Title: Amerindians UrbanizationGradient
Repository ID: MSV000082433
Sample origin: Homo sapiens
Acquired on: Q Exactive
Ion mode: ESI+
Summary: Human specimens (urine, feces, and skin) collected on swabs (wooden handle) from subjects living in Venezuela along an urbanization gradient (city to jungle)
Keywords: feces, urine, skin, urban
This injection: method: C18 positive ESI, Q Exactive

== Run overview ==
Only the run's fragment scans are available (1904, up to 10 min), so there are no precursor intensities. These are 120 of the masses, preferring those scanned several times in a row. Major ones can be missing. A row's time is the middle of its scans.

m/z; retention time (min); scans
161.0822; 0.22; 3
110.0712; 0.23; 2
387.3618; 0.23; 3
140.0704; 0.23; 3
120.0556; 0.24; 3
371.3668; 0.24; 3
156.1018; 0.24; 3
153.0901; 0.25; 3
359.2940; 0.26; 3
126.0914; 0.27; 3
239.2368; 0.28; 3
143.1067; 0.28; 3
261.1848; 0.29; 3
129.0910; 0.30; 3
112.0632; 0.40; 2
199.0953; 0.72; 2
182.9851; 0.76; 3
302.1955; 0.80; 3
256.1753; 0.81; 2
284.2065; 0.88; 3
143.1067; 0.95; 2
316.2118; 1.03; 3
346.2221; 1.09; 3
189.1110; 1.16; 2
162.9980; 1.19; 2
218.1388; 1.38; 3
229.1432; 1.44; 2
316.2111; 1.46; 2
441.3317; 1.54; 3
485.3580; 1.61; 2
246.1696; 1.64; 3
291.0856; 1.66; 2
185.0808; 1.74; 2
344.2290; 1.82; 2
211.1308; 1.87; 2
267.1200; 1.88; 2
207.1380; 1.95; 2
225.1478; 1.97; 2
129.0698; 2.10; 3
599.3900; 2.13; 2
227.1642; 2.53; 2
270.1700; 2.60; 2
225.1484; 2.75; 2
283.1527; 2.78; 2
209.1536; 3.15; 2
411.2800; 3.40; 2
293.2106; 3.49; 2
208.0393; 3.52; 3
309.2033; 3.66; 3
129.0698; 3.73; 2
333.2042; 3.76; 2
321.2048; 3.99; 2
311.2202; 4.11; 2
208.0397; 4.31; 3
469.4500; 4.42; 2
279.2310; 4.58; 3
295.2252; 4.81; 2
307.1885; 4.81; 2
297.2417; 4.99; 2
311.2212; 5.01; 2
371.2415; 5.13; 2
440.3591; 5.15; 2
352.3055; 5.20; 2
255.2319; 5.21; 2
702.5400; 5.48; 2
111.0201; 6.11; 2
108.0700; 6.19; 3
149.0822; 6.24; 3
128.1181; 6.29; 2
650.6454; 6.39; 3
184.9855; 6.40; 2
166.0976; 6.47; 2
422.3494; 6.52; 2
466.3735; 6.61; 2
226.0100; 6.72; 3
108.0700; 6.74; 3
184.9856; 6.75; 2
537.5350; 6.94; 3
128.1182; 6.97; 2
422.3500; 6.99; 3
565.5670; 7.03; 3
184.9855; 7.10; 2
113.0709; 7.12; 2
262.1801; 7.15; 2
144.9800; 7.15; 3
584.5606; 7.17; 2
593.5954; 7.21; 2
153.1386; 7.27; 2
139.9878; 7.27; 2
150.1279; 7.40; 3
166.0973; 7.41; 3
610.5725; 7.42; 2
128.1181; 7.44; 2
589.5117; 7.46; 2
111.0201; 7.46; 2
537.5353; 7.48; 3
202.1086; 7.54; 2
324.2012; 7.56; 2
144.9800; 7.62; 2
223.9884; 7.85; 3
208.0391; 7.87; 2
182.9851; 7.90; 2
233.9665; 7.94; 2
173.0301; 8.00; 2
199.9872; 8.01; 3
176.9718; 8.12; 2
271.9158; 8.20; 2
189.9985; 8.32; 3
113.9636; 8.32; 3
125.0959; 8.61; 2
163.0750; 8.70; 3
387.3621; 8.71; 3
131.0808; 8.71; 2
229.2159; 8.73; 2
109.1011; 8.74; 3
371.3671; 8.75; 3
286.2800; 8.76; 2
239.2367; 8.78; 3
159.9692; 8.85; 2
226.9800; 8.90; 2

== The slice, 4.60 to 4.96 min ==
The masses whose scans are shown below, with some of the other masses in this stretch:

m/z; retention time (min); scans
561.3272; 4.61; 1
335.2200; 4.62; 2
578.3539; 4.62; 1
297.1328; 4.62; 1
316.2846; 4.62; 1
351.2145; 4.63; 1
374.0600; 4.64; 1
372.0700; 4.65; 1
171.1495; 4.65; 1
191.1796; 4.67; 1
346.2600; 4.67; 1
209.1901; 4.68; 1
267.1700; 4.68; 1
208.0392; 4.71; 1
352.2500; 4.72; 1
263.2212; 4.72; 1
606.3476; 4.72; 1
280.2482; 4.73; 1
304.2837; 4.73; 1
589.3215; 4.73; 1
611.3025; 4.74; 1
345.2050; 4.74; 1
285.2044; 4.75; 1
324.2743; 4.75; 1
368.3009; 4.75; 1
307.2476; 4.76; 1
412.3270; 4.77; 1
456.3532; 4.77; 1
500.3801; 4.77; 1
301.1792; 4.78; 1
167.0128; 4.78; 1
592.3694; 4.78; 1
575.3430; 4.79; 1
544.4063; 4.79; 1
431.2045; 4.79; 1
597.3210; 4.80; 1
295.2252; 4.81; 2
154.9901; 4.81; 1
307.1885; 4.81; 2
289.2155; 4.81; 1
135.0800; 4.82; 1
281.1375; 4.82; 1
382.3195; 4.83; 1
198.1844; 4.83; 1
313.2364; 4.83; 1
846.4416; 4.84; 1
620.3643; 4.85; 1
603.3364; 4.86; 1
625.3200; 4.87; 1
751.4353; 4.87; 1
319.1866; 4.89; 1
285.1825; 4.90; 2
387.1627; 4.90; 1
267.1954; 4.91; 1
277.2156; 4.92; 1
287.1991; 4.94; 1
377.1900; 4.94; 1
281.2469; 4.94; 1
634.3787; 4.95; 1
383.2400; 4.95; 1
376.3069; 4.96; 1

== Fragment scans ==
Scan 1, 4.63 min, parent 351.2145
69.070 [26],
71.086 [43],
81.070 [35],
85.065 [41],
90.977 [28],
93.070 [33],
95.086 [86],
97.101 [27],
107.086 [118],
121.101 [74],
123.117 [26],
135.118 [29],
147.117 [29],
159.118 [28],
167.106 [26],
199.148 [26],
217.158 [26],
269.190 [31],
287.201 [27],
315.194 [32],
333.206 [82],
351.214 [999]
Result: Ion formula C18H32NaO5+; adduct and structure open. This ion alone may not settle the call. Estimated probability 0.91.
Fragment ions: m/z 69.070 C5H9+; m/z 71.086 C5H11+; m/z 81.070 C6H9+; m/z 85.065 C5H9O+; m/z 93.070 C7H9+; m/z 95.086 C7H11+; m/z 97.101 C7H13+; m/z 107.086 C8H11+; m/z 123.117 C9H15+; m/z 135.118 C10H15+; m/z 147.117 C11H15+; m/z 159.118 C12H15+; m/z 167.106 C10H15O2+; m/z 199.148 C15H19+; m/z 217.158 C15H21O+; m/z 333.206 C18H30NaO4+ loss of H2O; m/z 351.214 C18H32NaO5+ precursor

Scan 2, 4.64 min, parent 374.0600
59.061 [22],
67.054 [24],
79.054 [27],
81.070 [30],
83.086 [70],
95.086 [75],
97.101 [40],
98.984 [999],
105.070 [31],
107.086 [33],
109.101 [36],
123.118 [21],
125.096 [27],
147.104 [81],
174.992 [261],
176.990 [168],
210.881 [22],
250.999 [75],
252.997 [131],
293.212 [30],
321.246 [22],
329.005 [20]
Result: By mass alone: 95.086 C7H11+, 83.086 C6H11+. Formula candidates: C12H18NNaO9P+, score 0.37. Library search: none.

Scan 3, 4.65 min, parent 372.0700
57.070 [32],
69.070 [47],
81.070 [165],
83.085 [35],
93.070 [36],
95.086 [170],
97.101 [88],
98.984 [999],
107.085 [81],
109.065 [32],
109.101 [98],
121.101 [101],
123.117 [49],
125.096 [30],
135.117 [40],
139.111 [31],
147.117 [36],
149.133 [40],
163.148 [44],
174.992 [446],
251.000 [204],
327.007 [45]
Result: By mass alone: 109.101 C8H13+, 107.085 C8H11+, 97.101 C7H13+, 95.086 C7H11+, 81.070 C6H9+. No confident formula. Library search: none.

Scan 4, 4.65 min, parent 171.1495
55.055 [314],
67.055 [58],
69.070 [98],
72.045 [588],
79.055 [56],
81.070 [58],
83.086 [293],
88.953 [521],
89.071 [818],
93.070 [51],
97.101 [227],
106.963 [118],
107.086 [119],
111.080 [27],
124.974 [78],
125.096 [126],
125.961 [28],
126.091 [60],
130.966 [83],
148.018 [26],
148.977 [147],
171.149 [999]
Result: Tentatively 3-Cyclohexyl-1,1-dimethylurea, CN(C)C(=O)NC1CCCCC1 (C9H18N2O, [M+H]+). Estimated probability 0.52.
Chance of each structure for C9H18N2O [M+H]+: 3-Cyclohexyl-1,1-dimethylurea, CN(C)C(=O)NC1CCCCC1: 0.52; something else: 0.48
Fragment ions: m/z 55.055 C4H7+; m/z 67.055 C5H7+; m/z 69.070 C5H9+; m/z 72.045 C3H6NO+ loss of C6H13N; m/z 79.055 C6H7+; m/z 81.070 C6H9+ loss of C3H10N2O; m/z 83.086 C6H11+ loss of C3H8N2O; m/z 89.071 C3H9N2O+ loss of C6H10; m/z 93.070 C7H9+; m/z 97.101 C7H13+ loss of C2H6N2O; m/z 107.086 C8H11+; m/z 125.096 C8H13O+ loss of CH6N2; m/z 126.091 C7H12NO+ loss of C2H7N; m/z 171.149 C9H19N2O+ precursor

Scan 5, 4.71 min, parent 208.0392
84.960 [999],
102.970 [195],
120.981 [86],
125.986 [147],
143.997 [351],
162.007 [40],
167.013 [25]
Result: Probably not a sample metabolite as such: calcium adduct ion, CaC7H10N3O2+. Estimated probability 0.80.

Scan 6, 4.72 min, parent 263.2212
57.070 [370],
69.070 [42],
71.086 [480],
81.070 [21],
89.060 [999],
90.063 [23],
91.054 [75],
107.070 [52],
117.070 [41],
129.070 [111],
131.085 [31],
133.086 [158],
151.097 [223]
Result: Likely 2-[2-(2-octoxyethoxy)ethoxy]ethanol, CCCCCCCCOCCOCCOCCO (C14H30O4, [M+H]+). Estimated probability 0.71. Likely class: Organooxygen compounds.
Chance of each structure for C14H30O4 [M+H]+: 2-[2-(2-octoxyethoxy)ethoxy]ethanol, CCCCCCCCOCCOCCOCCO: 0.71; 2-[2-[2-(2-ethylhexoxy)ethoxy]ethoxy]ethanol, CCCCC(CC)COCCOCCOCCO: 0.04; something else: 0.25
Fragment ions: m/z 57.070 C4H9+ from *CCCC; m/z 69.070 C5H9+; m/z 71.086 C5H11+ from *CCCCC; m/z 91.054 C7H7+; m/z 107.070 C4H11O3+ from *OCCOCCO; m/z 151.097 C6H15O4+ from *OCCOCCOCCO

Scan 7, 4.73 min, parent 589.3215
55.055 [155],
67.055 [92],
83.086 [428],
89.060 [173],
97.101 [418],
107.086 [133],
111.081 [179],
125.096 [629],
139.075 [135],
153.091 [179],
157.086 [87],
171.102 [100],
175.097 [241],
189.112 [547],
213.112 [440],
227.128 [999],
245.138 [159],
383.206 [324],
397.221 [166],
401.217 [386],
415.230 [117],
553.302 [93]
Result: Ion formula probably C29H49O12+.
Fragment ions: m/z 55.055 C4H7+; m/z 67.055 C5H7+; m/z 83.086 C6H11+; m/z 89.060 C4H9O2+; m/z 97.101 C7H13+; m/z 107.086 C8H11+; m/z 111.081 C7H11O+; m/z 125.096 C8H13O+; m/z 139.075 C8H11O2+; m/z 153.091 C9H13O2+; m/z 157.086 C8H13O3+; m/z 171.102 C9H15O3+; m/z 175.097 C8H15O4+; m/z 189.112 C9H17O4+; m/z 213.112 C11H17O4+; m/z 227.128 C12H19O4+; m/z 245.138 C12H21O5+; m/z 383.206 C20H31O7+; m/z 397.221 C21H33O7+; m/z 401.217 C20H33O8+; m/z 415.230 C21H35O8+; m/z 553.302 C29H45O10+ loss of 2 H2O

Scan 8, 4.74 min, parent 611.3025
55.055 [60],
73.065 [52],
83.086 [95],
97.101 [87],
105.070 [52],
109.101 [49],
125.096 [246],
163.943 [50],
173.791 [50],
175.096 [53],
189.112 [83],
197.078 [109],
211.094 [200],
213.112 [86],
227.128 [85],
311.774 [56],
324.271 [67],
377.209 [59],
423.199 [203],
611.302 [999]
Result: Ion formula probably C29H48NaO12+.
Fragment ions: m/z 55.055 C4H7+; m/z 73.065 C4H9O+; m/z 83.086 C6H11+; m/z 97.101 C7H13+; m/z 105.070 C8H9+; m/z 109.101 C8H13+; m/z 125.096 C8H13O+; m/z 175.096 C8H15O4+; m/z 189.112 C9H17O4+; m/z 197.078 C8H14NaO4+; m/z 211.094 C9H16NaO4+; m/z 213.112 C11H17O4+; m/z 227.128 C12H19O4+; m/z 611.302 C29H48NaO12+ precursor

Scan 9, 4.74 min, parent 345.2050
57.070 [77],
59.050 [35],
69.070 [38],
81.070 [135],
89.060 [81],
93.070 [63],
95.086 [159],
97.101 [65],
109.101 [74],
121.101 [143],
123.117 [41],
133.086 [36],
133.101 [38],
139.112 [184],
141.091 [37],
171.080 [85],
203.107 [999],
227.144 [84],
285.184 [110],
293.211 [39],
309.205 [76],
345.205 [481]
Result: Ion C21H29O4+, likely [M+H]+ of C21H28O4; structure open. Estimated probability 0.84.
Chance of each structure for C21H28O4 [M+H]+: Methyl 15-hydroxy-7-oxodehydroabietate, COC(=O)C1(C)CCCC2(C)c3ccc(C(C)(C)O)cc3C(=O)CC12: 0.33; COC(=O)C1(C)CCCC2(C)c3cc(OC)c(C(C)=O)cc3CCC12: 0.20; something else: 0.47
Fragment ions: m/z 57.070 C4H9+; m/z 81.070 C6H9+; m/z 93.070 C7H9+; m/z 95.086 C7H11+; m/z 97.101 C7H13+; m/z 109.101 C8H13+; m/z 123.117 C9H15+; m/z 139.112 C9H15O+; m/z 171.080 C12H11O+; m/z 203.107 C13H15O2+; m/z 227.144 C16H19O+; m/z 285.184 C19H25O2+ loss of C2H4O2; m/z 345.205 C21H29O4+ precursor

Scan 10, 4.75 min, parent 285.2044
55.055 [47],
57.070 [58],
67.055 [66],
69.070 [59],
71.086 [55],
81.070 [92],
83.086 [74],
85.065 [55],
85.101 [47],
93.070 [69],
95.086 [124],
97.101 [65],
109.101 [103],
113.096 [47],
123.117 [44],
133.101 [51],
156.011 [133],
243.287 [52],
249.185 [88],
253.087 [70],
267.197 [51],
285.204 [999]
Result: Comes out with scan 6, and together they fit one molecule, C14H30O4, as [M+H]+ there and [M+Na]+ here. From this scan alone: Precursor loses 2 H2O to 249.185. By mass alone: 123.117 C9H15+, 109.101 C8H13+, 97.101 C7H13+, 95.086 C7H11+, 93.070 C7H9+, 85.101 C6H13+, 83.086 C6H11+, 81.070 C6H9+, 71.086 C5H11+, 69.070 C5H9+, 67.055 C5H7+, 57.070 C4H9+, 55.055 C4H7+. No confident formula. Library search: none.

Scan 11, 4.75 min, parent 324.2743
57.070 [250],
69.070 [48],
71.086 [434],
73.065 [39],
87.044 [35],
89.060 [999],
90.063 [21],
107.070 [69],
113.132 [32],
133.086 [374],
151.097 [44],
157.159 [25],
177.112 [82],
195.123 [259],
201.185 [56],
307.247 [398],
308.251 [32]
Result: Tentatively CCCCCCCCOCCOCCOCCOCCO (C16H34O5, [M+NH4]+). Estimated probability 0.64. Likely class: Organooxygen compounds.
Chance of each structure for C16H34O5 [M+NH4]+: CCCCCCCCOCCOCCOCCOCCO: 0.64; something else: 0.36
Fragment ions: m/z 57.070 C4H9+; m/z 69.070 C5H9+; m/z 71.086 C5H11+; m/z 89.060 C4H9O2+; m/z 107.070 C4H11O3+; m/z 133.086 C6H13O3+; m/z 151.097 C6H15O4+; m/z 177.112 C8H17O4+; m/z 195.123 C8H19O5+; m/z 307.247 C16H35O5+ loss of NH3

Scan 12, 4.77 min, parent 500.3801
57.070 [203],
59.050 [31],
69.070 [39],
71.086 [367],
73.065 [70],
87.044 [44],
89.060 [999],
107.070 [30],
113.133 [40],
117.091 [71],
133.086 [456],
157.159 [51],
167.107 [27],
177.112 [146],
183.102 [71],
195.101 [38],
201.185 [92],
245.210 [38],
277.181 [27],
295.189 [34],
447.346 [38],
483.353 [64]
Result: Tentatively CCCCCCCCOCCOCCOCCOCCOCCOCCOCCOCCO (C24H50O9, [M+NH4]+). Estimated probability 0.65. Likely class: Organooxygen compounds.
Chance of each structure for C24H50O9 [M+NH4]+: CCCCCCCCOCCOCCOCCOCCOCCOCCOCCOCCO: 0.65; something else: 0.35
Fragment ions: m/z 57.070 C4H9+; m/z 71.086 C5H11+; m/z 73.065 C4H9O+; m/z 87.044 C4H7O2+; m/z 89.060 C4H9O2+; m/z 117.091 C6H13O2+; m/z 133.086 C6H13O3+; m/z 157.159 C10H21O+; m/z 177.112 C8H17O4+; m/z 183.102 C10H15O3+; m/z 201.185 C12H25O2+; m/z 483.353 C24H51O9+ loss of NH3

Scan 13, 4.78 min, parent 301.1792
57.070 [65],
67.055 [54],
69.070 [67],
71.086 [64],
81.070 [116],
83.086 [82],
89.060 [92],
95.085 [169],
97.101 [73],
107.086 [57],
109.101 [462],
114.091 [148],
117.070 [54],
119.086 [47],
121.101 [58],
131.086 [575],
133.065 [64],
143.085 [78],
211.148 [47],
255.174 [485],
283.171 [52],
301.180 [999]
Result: Appears at about the same time as scan 6, and the two masses fit one molecule, C14H30O4, as [M+H]+ there and [M+K]+ here. From this scan alone: Ion formula C19H25O3+; adduct and structure open. Estimated probability 1.00.
Fragment ions: m/z 57.070 C4H9+; m/z 67.055 C5H7+; m/z 69.070 C5H9+; m/z 71.086 C5H11+; m/z 81.070 C6H9+; m/z 83.086 C6H11+; m/z 95.085 C7H11+; m/z 97.101 C7H13+; m/z 107.086 C8H11+; m/z 109.101 C8H13+; m/z 117.070 C9H9+; m/z 119.086 C9H11+; m/z 131.086 C10H11+; m/z 133.065 C9H9O+; m/z 143.085 C11H11+; m/z 211.148 C16H19+ loss of C3H6O3; m/z 255.174 C18H23O+ loss of CH2O2; m/z 283.171 C19H23O2+ loss of H2O; m/z 301.180 C19H25O3+ precursor

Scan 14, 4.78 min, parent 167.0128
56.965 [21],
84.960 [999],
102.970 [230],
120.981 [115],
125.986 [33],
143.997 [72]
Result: Likely inorganic or metal-containing ion. Estimated probability 0.80.

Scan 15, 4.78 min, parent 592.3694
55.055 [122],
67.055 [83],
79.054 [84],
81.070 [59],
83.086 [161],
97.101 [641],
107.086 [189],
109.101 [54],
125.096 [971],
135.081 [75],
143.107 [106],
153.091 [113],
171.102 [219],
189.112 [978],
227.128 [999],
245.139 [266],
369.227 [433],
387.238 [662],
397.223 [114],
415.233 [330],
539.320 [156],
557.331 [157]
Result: Ion C29H54NO11+, likely [M+NH4]+ of C29H50O11; structure open. Estimated probability 1.00.
Fragment ions: m/z 55.055 C4H7+; m/z 67.055 C5H7+; m/z 79.054 C6H7+; m/z 81.070 C6H9+; m/z 83.086 C6H11+; m/z 97.101 C7H13+; m/z 107.086 C8H11+; m/z 109.101 C8H13+; m/z 125.096 C8H13O+; m/z 135.081 C9H11O+; m/z 143.107 C8H15O2+; m/z 153.091 C9H13O2+; m/z 171.102 C9H15O3+; m/z 189.112 C9H17O4+; m/z 227.128 C12H19O4+; m/z 245.139 C12H21O5+; m/z 369.227 C20H33O6+; m/z 387.238 C20H35O7+; m/z 415.233 C21H35O8+; m/z 539.320 C29H47O9+ loss of 2 H2O + NH3; m/z 557.331 C29H49O10+ loss of H2O + NH3

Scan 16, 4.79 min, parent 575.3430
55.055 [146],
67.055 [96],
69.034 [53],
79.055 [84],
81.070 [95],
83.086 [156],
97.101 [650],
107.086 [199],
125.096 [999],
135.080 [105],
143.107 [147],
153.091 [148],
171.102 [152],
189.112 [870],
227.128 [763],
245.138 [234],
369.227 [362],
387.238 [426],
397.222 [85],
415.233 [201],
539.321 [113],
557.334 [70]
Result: Comes out with scan 15, and the two masses fit one molecule, C29H50O11, as [M+NH4]+ there and [M+H]+ here. That would make the ion C29H51O11+.
Fragment ions: m/z 55.055 C4H7+; m/z 67.055 C5H7+; m/z 69.034 C4H5O+; m/z 79.055 C6H7+; m/z 81.070 C6H9+; m/z 83.086 C6H11+; m/z 97.101 C7H13+; m/z 107.086 C8H11+; m/z 125.096 C8H13O+; m/z 135.080 C9H11O+; m/z 143.107 C8H15O2+; m/z 153.091 C9H13O2+; m/z 171.102 C9H15O3+; m/z 189.112 C9H17O4+; m/z 227.128 C12H19O4+; m/z 245.138 C12H21O5+; m/z 369.227 C20H33O6+; m/z 387.238 C20H35O7+; m/z 397.222 C21H33O7+; m/z 415.233 C21H35O8+; m/z 539.321 C29H47O9+ loss of 2 H2O; m/z 557.334 C29H49O10+ loss of H2O

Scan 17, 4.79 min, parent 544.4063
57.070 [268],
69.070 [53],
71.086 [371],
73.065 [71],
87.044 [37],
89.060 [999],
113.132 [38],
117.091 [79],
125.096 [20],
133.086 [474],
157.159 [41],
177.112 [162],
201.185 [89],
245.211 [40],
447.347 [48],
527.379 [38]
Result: Tentatively CCCCCCCCOCCOCCOCCOCCOCCOCCOCCOCCOCCO (C26H54O10, [M+NH4]+). Estimated probability 0.57. Likely class: Organooxygen compounds.
Chance of each structure for C26H54O10 [M+NH4]+: CCCCCCCCOCCOCCOCCOCCOCCOCCOCCOCCOCCO: 0.57; CCCCC(CC)COCCOCCOCCOCCOCCOCCOCCOCCOCCO: 0.07; something else: 0.36
Fragment ions: m/z 57.070 C4H9+; m/z 69.070 C5H9+; m/z 71.086 C5H11+; m/z 73.065 C4H9O+; m/z 89.060 C4H9O2+; m/z 117.091 C6H13O2+; m/z 133.086 C6H13O3+; m/z 157.159 C10H21O+; m/z 177.112 C8H17O4+; m/z 201.185 C12H25O2+; m/z 245.211 C14H29O3+

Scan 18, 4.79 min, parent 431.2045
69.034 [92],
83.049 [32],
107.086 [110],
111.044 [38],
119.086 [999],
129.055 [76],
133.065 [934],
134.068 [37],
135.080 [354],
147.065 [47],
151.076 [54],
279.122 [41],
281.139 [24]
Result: Ion formula probably C24H31O7+. Estimated probability 0.58.
Fragment ions: m/z 69.034 C4H5O+; m/z 107.086 C8H11+; m/z 119.086 C9H11+; m/z 129.055 C6H9O3+; m/z 133.065 C9H9O+; m/z 135.080 C9H11O+; m/z 147.065 C6H11O4+; m/z 151.076 C9H11O2+; m/z 279.122 C15H19O5+

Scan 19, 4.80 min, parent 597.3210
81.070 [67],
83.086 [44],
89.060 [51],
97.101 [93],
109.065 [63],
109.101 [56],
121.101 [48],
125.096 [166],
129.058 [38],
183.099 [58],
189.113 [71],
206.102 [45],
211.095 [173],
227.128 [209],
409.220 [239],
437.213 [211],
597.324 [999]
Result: Elutes with scan 15, and the two masses fit one molecule, C29H50O11, as [M+NH4]+ there and [M+Na]+ here. That would make the ion C29H50NaO11+.
Fragment ions: m/z 81.070 C6H9+; m/z 83.086 C6H11+; m/z 89.060 C4H9O2+; m/z 97.101 C7H13+; m/z 109.065 C7H9O+; m/z 109.101 C8H13+; m/z 125.096 C8H13O+; m/z 183.099 C8H16NaO3+; m/z 189.113 C9H17O4+; m/z 211.095 C9H16NaO4+; m/z 227.128 C12H19O4+; m/z 437.213 C21H34NaO8+; m/z 597.324 C29H50NaO11+ precursor

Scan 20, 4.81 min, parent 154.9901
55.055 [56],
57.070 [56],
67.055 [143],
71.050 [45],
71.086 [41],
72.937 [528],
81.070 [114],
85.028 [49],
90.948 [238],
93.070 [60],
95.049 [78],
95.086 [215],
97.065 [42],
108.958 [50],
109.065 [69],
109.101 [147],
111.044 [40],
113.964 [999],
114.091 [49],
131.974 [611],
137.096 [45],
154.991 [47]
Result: Probably not a sample metabolite as such: iron adduct ion, FeC4H7N2O+. Estimated probability 0.96.

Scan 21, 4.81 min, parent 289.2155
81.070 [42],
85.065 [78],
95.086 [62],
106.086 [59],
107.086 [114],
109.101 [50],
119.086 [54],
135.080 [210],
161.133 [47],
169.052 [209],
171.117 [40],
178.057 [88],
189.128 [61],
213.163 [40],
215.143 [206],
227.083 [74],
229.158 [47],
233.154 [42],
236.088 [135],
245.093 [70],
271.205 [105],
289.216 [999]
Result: Ion formula probably C19H29O2+. Estimated probability 0.80.
Fragment ions: m/z 81.070 C6H9+; m/z 85.065 C5H9O+; m/z 95.086 C7H11+; m/z 107.086 C8H11+; m/z 109.101 C8H13+; m/z 119.086 C9H11+; m/z 135.080 C9H11O+; m/z 161.133 C12H17+; m/z 171.117 C13H15+; m/z 189.128 C13H17O+; m/z 213.163 C16H21+ loss of C3H8O2; m/z 215.143 C15H19O+ loss of C4H10O; m/z 229.158 C16H21O+ loss of C3H8O; m/z 233.154 C15H21O2+ loss of C4H8; m/z 271.205 C19H27O+ loss of H2O; m/z 289.216 C19H29O2+ precursor

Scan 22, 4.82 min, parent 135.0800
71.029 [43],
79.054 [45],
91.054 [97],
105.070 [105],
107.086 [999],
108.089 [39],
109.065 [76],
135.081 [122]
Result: Ion C9H11O+, likely [M+H]+ of C9H10O; structure open. Estimated probability 0.88. Likely class: Benzene and substituted derivatives.
Chance of each structure for C9H10O [M+H]+: 3,4-Dimethylbenzaldehyde, Cc1ccc(C=O)cc1C: 0.15; 2,4-Dimethylbenzaldehyde, Cc1ccc(C=O)c(C)c1: 0.07; 3,5-Dimethylbenzaldehyde, Cc1cc(C)cc(C=O)c1: 0.04; something else: 0.74
Fragment ions: m/z 79.054 C6H7+ loss of C3H4O; m/z 91.054 C7H7+ loss of C2H4O; m/z 105.070 C8H9+ loss of CH2O; m/z 107.086 C8H11+ loss of CO; m/z 109.065 C7H9O+ loss of C2H2; m/z 135.081 C9H11O+ precursor

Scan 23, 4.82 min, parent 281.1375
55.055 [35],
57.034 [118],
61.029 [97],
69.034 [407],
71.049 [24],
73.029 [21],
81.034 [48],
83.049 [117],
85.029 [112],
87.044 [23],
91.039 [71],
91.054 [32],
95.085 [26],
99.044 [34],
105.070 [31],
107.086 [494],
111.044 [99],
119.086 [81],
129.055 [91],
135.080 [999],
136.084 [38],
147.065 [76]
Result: Ion formula C15H21O5+; adduct and structure open. Estimated probability 1.00.
Chance of each structure for C15H22O6 [M+H-H2O]+: Cc1ccc(C2OC(CO)C(O)C(C(O)CO)O2)cc1C: 0.27; Cc1ccc(C2OCC(O)C(C(O)C(O)CO)O2)cc1C: 0.09; Cc1ccc(C2OCC(O)C(C(O)C(O)CO)O2)c(C)c1: 0.07; something else: 0.57
Fragment ions: m/z 57.034 C3H5O+; m/z 61.029 C2H5O2+; m/z 69.034 C4H5O+; m/z 81.034 C5H5O+; m/z 83.049 C5H7O+; m/z 85.029 C4H5O2+; m/z 91.039 C3H7O3+; m/z 107.086 C8H11+; m/z 111.044 C6H7O2+; m/z 119.086 C9H11+; m/z 129.055 C6H9O3+; m/z 135.080 C9H11O+; m/z 147.065 C6H11O4+

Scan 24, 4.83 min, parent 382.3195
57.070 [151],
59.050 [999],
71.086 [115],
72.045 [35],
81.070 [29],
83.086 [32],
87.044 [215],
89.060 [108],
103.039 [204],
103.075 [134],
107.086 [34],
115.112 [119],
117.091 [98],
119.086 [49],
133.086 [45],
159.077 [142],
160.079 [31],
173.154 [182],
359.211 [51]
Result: Ion C19H44NO6+, likely [M+NH4]+ of C19H40O6; structure open. Estimated probability 0.90. Likely class: Organooxygen compounds.
Chance of each structure for C19H40O6 [M+NH4]+: 5,8,11,14-tetramethyl-4,7,10,13,16-pentaoxaicosan-2-ol, CCCCOCC(C)OCC(C)OCC(C)OCC(C)OCC(C)O: 0.20; CCCCOC(C)COC(C)COC(C)COC(C)COC(C)CO: 0.10; CC(C)COC(C)COC(C)COC(C)COC(C)COC(C)CO: 0.06; something else: 0.64
Fragment ions: m/z 57.070 C4H9+; m/z 59.050 C3H7O+; m/z 71.086 C5H11+; m/z 87.044 C4H7O2+; m/z 89.060 C4H9O2+; m/z 103.039 C4H7O3+; m/z 103.075 C5H11O2+; m/z 115.112 C7H15O+; m/z 117.091 C6H13O2+; m/z 119.086 C9H11+; m/z 133.086 C6H13O3+; m/z 173.154 C10H21O2+

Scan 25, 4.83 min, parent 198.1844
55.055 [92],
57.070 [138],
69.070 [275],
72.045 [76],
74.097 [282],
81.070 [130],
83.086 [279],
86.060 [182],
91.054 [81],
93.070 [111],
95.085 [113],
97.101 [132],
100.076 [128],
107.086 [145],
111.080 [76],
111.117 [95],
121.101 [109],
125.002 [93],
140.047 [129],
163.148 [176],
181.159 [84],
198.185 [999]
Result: Ion C12H24NO+, likely [M+H]+ of C12H23NO; structure open. Estimated probability 0.82.
Fragment ions: m/z 55.055 C4H7+; m/z 57.070 C4H9+; m/z 69.070 C5H9+; m/z 72.045 C3H6NO+; m/z 74.097 C4H12N+; m/z 81.070 C6H9+; m/z 83.086 C6H11+; m/z 86.060 C4H8NO+; m/z 91.054 C7H7+; m/z 93.070 C7H9+; m/z 95.085 C7H11+; m/z 97.101 C7H13+; m/z 100.076 C5H10NO+ loss of C7H14; m/z 107.086 C8H11+; m/z 111.080 C7H11O+ loss of C5H13N; m/z 111.117 C8H15+ loss of C4H9NO; m/z 163.148 C12H19+ loss of H2O + NH3; m/z 181.159 C12H21O+ loss of NH3; m/z 198.185 C12H24NO+ precursor

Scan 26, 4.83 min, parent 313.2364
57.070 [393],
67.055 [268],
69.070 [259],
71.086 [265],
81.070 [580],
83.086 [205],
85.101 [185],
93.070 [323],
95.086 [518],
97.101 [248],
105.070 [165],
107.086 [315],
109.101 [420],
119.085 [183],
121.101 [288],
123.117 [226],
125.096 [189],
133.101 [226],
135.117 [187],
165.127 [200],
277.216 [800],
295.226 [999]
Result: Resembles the [M+H-H2O]+ spectrum of FA 18:2;O3 (m/z 311.2217); the precursor differs by +H2. 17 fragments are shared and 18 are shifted. Ion formula C18H33O4+. Suggests two more hydrogens (a reduced form). Treat the relationship as a lead only.
Fragment ions: m/z 57.070 C4H9+; m/z 67.055 C5H7+; m/z 69.070 C5H9+; m/z 71.086 C5H11+; m/z 81.070 C6H9+; m/z 83.086 C6H11+; m/z 85.101 C6H13+; m/z 93.070 C7H9+; m/z 95.086 C7H11+; m/z 97.101 C7H13+; m/z 105.070 C8H9+; m/z 107.086 C8H11+; m/z 109.101 C8H13+; m/z 119.085 C9H11+; m/z 123.117 C9H15+; m/z 125.096 C8H13O+; m/z 133.101 C10H13+; m/z 135.117 C10H15+; m/z 165.127 C11H17O+; m/z 277.216 C18H29O2+ loss of 2 H2O; m/z 295.226 C18H31O3+ loss of H2O

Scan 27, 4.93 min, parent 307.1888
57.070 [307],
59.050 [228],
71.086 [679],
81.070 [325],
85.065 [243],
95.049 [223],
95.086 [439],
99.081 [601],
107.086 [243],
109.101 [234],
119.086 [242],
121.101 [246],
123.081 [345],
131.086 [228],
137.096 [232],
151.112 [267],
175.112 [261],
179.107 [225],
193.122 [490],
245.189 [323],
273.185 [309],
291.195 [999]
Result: Ion formula C18H27O4+; adduct and structure open. Estimated probability 0.96.
Fragment ions: m/z 57.070 C4H9+; m/z 59.050 C3H7O+; m/z 71.086 C5H11+; m/z 81.070 C6H9+; m/z 85.065 C5H9O+; m/z 95.049 C6H7O+; m/z 95.086 C7H11+; m/z 99.081 C6H11O+; m/z 107.086 C8H11+; m/z 109.101 C8H13+; m/z 119.086 C9H11+; m/z 123.081 C8H11O+; m/z 131.086 C10H11+; m/z 137.096 C9H13O+; m/z 151.112 C10H15O+; m/z 175.112 C12H15O+; m/z 179.107 C11H15O2+; m/z 193.122 C12H17O2+; m/z 245.189 C17H25O+ loss of CH2O3

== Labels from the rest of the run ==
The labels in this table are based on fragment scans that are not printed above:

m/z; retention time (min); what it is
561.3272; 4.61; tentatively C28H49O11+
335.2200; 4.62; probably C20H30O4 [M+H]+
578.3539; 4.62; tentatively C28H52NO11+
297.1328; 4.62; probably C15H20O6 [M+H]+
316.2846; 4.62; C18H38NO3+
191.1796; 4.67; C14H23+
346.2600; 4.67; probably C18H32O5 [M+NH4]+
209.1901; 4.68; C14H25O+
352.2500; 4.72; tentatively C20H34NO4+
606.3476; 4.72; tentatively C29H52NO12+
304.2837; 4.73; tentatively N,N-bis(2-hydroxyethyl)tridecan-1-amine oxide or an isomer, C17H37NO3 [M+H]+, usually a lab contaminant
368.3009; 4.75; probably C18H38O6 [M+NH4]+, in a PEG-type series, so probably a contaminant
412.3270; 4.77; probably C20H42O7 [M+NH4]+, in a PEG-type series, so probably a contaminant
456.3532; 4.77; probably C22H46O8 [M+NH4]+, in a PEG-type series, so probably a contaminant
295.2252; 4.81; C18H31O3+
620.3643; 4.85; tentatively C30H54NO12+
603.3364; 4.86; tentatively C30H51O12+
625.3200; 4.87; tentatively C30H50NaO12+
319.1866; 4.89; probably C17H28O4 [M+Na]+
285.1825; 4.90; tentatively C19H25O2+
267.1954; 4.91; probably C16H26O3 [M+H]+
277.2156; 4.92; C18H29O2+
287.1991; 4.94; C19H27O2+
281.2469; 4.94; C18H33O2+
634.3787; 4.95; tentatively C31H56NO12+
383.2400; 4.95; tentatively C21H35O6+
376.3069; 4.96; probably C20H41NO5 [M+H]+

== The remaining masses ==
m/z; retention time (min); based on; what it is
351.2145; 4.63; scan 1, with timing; probably [M+Na]+ of the molecule that gives 346.2600 (C18H32O5)
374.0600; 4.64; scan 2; unknown
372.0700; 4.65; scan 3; unknown
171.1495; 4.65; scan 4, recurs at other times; tentatively 3-Cyclohexyl-1,1-dimethylurea, C9H18N2O [M+H]+ (perhaps background, or a peak's tail)
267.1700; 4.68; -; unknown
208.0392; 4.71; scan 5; probably a calcium adduct ion
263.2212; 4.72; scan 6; likely 2-[2-(2-octoxyethoxy)ethoxy]ethanol, C14H30O4 [M+H]+, usually a lab contaminant
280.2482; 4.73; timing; probably [M+NH4]+ of the molecule that gives 263.2212 (likely 2-[2-(2-octoxyethoxy)ethoxy]ethanol), usually a lab contaminant
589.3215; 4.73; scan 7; tentatively C29H49O12+
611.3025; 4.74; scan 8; tentatively C29H48NaO12+
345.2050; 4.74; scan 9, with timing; probably C21H28O4 [M+H]+, though it may just be [M+K]+ of the molecule that gives 324.2743 (tentatively CCCCCCCCOCCOCCOCCOCCO), usually a lab contaminant
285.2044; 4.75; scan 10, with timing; probably [M+Na]+ of the molecule that gives 263.2212 (likely 2-[2-(2-octoxyethoxy)ethoxy]ethanol), usually a lab contaminant
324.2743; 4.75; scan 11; tentatively CCCCCCCCOCCOCCOCCOCCO, C16H34O5 [M+NH4]+, usually a lab contaminant
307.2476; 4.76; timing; probably [M+H]+ of the molecule that gives 324.2743 (tentatively CCCCCCCCOCCOCCOCCOCCO), usually a lab contaminant
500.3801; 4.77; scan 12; tentatively CCCCCCCCOCCOCCOCCOCCOCCOCCOCCOCCO, C24H50O9 [M+NH4]+, usually a lab contaminant
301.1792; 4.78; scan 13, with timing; C19H25O3+, though it may just be [M+K]+ of the molecule that gives 263.2212 (likely 2-[2-(2-octoxyethoxy)ethoxy]ethanol), usually a lab contaminant
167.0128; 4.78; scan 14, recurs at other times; probably an inorganic or metal-containing ion (perhaps background, or a peak's tail)
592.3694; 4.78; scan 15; probably C29H50O11 [M+NH4]+
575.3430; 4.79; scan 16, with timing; probably [M+H]+ of the molecule that gives 592.3694 (C29H50O11)
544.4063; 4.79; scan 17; tentatively CCCCCCCCOCCOCCOCCOCCOCCOCCOCCOCCOCCO, C26H54O10 [M+NH4]+, usually a lab contaminant
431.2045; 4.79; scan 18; tentatively C24H31O7+
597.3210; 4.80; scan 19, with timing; probably [M+Na]+ of the molecule that gives 592.3694 (C29H50O11)
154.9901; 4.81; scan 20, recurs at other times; probably an iron adduct ion (perhaps background, or a peak's tail)
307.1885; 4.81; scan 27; C18H27O4+
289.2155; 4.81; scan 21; tentatively C19H29O2+
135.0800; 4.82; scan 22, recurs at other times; probably C9H10O [M+H]+ (perhaps background, or a peak's tail)
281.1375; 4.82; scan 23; C15H21O5+
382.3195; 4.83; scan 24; probably C19H40O6 [M+NH4]+
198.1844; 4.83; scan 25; probably C12H23NO [M+H]+
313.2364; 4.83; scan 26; C18H33O4+
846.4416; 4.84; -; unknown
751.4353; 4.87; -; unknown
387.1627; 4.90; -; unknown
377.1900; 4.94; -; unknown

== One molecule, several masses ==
- At 4.67 min, 2 masses probably come from one molecule, C18H32O5: 346.2600 [M+NH4]+ and 351.2145 [M+Na]+.
- At 4.72 min, 3 masses probably come from one molecule, likely 2-[2-(2-octoxyethoxy)ethoxy]ethanol (C14H30O4), usually a lab contaminant: 263.2212 [M+H]+, 285.2044 [M+Na]+ and 280.2482 [M+NH4]+.
- At 4.75 min, 2 masses probably come from one molecule, tentatively CCCCCCCCOCCOCCOCCOCCO (C16H34O5), usually a lab contaminant: 324.2743 [M+NH4]+ and 307.2476 [M+H]+.
- At 4.78 min, 3 masses probably come from one molecule, C29H50O11: 592.3694 [M+NH4]+, 575.3430 [M+H]+ and 597.3210 [M+Na]+.